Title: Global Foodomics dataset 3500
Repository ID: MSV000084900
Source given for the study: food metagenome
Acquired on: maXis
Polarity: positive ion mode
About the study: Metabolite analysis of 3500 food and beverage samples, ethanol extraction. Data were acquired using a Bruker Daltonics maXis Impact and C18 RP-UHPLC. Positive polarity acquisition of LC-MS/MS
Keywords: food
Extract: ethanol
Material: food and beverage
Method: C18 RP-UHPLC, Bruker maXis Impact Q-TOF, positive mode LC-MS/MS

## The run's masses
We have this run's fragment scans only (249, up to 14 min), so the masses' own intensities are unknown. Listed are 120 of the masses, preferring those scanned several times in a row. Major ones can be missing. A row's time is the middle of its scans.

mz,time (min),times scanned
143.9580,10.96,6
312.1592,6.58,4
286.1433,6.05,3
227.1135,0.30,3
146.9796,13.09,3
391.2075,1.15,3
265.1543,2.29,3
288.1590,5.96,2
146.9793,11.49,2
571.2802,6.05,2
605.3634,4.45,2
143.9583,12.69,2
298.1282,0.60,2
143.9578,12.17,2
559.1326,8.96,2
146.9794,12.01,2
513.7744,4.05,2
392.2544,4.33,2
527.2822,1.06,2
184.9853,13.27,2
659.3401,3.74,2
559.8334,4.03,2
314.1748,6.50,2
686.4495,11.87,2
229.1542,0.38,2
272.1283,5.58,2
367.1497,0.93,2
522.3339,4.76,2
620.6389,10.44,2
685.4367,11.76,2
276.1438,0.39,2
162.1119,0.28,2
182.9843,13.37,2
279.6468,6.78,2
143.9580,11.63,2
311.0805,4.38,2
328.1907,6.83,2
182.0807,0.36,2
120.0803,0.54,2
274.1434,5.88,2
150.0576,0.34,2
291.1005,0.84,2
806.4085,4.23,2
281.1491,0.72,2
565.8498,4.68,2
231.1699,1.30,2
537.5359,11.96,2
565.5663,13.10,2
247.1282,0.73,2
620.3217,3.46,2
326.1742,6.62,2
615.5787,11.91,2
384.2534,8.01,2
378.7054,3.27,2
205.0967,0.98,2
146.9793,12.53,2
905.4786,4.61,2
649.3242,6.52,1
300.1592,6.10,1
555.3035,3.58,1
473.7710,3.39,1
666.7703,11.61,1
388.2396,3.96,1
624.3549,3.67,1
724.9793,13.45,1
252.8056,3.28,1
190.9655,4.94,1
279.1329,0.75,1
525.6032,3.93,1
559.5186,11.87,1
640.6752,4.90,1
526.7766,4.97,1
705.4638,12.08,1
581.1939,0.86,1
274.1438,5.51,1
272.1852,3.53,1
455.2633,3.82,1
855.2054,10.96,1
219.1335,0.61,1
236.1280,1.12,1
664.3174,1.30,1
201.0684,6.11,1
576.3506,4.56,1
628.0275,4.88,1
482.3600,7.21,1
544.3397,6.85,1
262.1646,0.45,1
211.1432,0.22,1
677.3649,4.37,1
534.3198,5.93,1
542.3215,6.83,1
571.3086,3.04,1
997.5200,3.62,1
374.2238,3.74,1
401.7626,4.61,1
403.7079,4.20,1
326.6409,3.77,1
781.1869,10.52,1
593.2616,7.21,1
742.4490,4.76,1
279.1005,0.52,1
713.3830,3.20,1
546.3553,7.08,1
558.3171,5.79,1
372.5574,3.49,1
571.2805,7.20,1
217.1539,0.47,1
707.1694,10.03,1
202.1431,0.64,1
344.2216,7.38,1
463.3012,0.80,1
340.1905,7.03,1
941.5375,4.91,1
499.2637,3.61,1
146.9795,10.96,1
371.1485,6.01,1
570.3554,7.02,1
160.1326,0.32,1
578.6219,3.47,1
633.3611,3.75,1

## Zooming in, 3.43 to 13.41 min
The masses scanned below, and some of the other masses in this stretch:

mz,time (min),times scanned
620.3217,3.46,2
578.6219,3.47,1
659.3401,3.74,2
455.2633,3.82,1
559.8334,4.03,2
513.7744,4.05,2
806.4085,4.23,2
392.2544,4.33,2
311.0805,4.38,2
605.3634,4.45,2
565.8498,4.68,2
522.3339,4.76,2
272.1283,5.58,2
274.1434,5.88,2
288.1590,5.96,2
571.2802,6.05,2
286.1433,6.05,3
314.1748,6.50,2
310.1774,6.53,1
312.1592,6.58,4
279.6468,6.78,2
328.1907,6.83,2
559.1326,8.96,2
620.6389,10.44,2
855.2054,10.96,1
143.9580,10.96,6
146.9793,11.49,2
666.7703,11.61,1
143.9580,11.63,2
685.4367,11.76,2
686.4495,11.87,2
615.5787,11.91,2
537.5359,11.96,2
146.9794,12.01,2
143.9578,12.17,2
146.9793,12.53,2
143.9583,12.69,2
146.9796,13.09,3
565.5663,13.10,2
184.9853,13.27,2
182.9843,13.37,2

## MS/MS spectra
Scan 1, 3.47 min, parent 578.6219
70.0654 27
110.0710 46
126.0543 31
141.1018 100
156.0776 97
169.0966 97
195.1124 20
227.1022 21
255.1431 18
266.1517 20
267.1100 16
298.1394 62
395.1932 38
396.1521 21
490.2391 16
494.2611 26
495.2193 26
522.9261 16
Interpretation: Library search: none. Formula: undetermined. Small ions: 169.0966 C8H13N2O2+, 141.1018 C7H13N2O+, 110.0710 C5H8N3+, 70.0654 C4H8N+. Possible markers: 110.0710 (histidine immonium), 70.0654 (proline immonium).

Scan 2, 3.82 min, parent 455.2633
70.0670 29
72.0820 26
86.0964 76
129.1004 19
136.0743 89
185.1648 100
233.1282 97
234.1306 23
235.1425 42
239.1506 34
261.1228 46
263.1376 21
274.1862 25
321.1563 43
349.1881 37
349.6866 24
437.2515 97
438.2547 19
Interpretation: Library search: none. Formula: undetermined. Losses from the precursor: H2O to 437.2515. Small ions: 86.0964 C5H12N+. Possible markers: 86.0964 (leucine or isoleucine immonium).

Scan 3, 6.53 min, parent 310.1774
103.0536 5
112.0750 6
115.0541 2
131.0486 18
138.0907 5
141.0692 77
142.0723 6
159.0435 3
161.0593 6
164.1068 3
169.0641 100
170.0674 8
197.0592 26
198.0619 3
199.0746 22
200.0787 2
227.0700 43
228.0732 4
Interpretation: Best ion formula, uncertain: C18H25NNaO2+. Another ion of the same compound would help confirm this.
Peaks: m/z 103.0536 C8H7+ | m/z 112.0750 C6H10NO+ (loss of C12H15NaO) | m/z 131.0486 C9H7O+ (loss of C9H18NNaO) | m/z 138.0907 C8H12NO+ (loss of C10H13NaO) | m/z 141.0692 C11H9+ (loss of C7H16NNaO2) | m/z 161.0593 C10H9O2+ (loss of C8H16NNa) | m/z 169.0641 C12H9O+ | m/z 199.0746 C13H11O2+

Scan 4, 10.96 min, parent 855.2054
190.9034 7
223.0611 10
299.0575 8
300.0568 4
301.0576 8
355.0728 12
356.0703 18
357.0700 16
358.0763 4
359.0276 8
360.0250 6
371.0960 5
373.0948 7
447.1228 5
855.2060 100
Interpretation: Likely siloxane background ion.

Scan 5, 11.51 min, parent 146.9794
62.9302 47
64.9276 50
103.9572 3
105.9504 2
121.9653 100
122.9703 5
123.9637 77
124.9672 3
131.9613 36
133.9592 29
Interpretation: Likely inorganic or metal-containing ion.

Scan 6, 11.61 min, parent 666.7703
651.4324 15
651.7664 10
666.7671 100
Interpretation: Likely inorganic or metal-containing ion. A better scan would help confirm this.

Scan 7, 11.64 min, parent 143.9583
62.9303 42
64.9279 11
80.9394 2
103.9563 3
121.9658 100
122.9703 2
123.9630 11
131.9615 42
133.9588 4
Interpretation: Likely inorganic or metal-containing ion.

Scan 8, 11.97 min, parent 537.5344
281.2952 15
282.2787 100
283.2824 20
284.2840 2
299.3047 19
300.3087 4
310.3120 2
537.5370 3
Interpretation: Tentatively N-[2-(hexadecanoylamino)ethyl]hexadecanamide, CCCCCCCCCCCCCCCC(=O)NCCNC(=O)CCCCCCCCCCCCCCC or a related isomer (C34H68N2O2, [M+H]+). Class: Fatty Acyls.
Peaks: m/z 281.2952 C18H37N2+ | m/z 282.2787 C18H36NO+ | m/z 299.3047 C18H39N2O+ | m/z 537.5370 C34H69N2O2+ (precursor)

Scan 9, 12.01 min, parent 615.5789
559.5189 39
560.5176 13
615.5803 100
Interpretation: Best ion formula, uncertain: C38H76N2NaO2+. A better scan would help confirm this.

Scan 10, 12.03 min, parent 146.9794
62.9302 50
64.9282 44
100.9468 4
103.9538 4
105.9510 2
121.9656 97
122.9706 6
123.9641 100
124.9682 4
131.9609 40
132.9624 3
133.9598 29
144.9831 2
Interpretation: Likely inorganic or metal-containing ion.

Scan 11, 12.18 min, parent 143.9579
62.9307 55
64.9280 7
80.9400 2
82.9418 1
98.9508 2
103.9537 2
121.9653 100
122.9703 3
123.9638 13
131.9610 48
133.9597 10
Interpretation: Likely inorganic or metal-containing ion.

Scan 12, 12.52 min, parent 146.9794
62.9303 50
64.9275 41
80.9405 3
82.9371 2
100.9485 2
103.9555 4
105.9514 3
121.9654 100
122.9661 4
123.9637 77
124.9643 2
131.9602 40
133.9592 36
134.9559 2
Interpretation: Likely inorganic or metal-containing ion.

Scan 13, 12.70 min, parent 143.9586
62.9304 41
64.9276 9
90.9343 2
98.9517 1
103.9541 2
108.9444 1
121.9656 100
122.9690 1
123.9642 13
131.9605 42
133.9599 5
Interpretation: Likely inorganic or metal-containing ion.

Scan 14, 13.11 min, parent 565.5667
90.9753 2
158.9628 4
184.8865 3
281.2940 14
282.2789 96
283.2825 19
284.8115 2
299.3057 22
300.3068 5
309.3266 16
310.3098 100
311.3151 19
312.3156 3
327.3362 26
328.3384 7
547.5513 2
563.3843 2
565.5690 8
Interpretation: Tentatively N-[2-(hexadecanoylamino)ethyl]octadecanamide, CCCCCCCCCCCCCCCCCC(=O)NCCNC(=O)CCCCCCCCCCCCCCC or a related isomer (C36H72N2O2, [M+H]+). Class: Fatty Acyls.
Peaks: m/z 281.2940 C18H37N2+ | m/z 282.2789 C18H36NO+ | m/z 299.3057 C18H39N2O+ | m/z 309.3266 C20H41N2+ | m/z 310.3098 C20H40NO+ | m/z 327.3362 C20H43N2O+ | m/z 565.5690 C36H73N2O2+ (precursor)

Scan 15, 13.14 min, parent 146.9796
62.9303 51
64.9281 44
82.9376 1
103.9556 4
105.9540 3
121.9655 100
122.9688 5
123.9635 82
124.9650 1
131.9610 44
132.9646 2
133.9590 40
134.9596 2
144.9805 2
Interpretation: Likely inorganic or metal-containing ion.

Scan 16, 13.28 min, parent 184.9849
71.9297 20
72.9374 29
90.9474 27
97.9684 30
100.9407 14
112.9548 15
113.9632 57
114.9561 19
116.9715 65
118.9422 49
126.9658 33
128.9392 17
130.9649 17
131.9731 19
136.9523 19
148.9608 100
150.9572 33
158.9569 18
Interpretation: Likely inorganic or metal-containing ion.

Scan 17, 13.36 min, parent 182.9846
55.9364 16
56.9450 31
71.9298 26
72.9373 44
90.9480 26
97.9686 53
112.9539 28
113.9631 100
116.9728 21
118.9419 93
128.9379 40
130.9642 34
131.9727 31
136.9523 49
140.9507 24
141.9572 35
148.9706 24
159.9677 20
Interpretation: Likely inorganic or metal-containing ion.

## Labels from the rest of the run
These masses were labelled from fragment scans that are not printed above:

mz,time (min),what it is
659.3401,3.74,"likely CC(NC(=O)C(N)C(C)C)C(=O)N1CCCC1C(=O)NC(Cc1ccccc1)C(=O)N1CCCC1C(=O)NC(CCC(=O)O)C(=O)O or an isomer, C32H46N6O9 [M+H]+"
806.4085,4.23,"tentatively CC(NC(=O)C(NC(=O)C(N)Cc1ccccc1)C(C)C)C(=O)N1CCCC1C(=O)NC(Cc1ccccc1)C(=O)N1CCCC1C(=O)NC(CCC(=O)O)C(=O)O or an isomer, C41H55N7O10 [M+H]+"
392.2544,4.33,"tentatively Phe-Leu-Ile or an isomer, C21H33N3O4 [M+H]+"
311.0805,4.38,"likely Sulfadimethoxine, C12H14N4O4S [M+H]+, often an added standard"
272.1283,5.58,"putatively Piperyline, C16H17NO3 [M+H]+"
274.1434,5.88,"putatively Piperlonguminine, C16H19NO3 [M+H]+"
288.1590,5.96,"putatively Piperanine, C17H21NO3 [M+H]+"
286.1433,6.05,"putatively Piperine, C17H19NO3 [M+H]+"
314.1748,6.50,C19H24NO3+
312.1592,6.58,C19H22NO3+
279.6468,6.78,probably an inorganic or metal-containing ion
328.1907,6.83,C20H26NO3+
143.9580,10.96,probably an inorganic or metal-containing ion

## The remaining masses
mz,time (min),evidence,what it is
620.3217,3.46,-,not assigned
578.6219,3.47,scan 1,not assigned
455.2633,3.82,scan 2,not assigned
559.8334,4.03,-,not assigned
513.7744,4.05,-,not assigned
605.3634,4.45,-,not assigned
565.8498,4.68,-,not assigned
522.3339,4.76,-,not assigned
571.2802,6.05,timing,probably [2M+H]+ of the molecule that gives 286.1433 (putatively Piperine)
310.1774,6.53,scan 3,tentatively C18H25NNaO2+
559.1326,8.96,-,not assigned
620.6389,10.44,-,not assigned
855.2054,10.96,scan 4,probably a siloxane background ion
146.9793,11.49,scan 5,probably an inorganic or metal-containing ion
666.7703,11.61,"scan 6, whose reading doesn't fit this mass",not assigned
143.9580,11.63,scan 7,probably an inorganic or metal-containing ion
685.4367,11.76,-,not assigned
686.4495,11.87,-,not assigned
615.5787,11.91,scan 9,tentatively C38H76N2NaO2+
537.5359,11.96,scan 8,"tentatively N-[2-(hexadecanoylamino)ethyl]hexadecanamide or an isomer, C34H68N2O2 [M+H]+, usually a lab contaminant"
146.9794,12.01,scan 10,probably an inorganic or metal-containing ion
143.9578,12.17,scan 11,probably an inorganic or metal-containing ion
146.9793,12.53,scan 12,probably an inorganic or metal-containing ion
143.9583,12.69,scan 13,probably an inorganic or metal-containing ion
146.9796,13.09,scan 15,probably an inorganic or metal-containing ion
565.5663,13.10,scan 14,"tentatively N-[2-(hexadecanoylamino)ethyl]octadecanamide or an isomer, C36H72N2O2 [M+H]+, usually a lab contaminant"
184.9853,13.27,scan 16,probably an inorganic or metal-containing ion
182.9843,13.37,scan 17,probably an inorganic or metal-containing ion

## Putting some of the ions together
- At 6.05 min, 2 masses probably come from one molecule, putatively Piperine (C17H19NO3): 286.1433 [M+H]+ and 571.2802 [2M+H]+.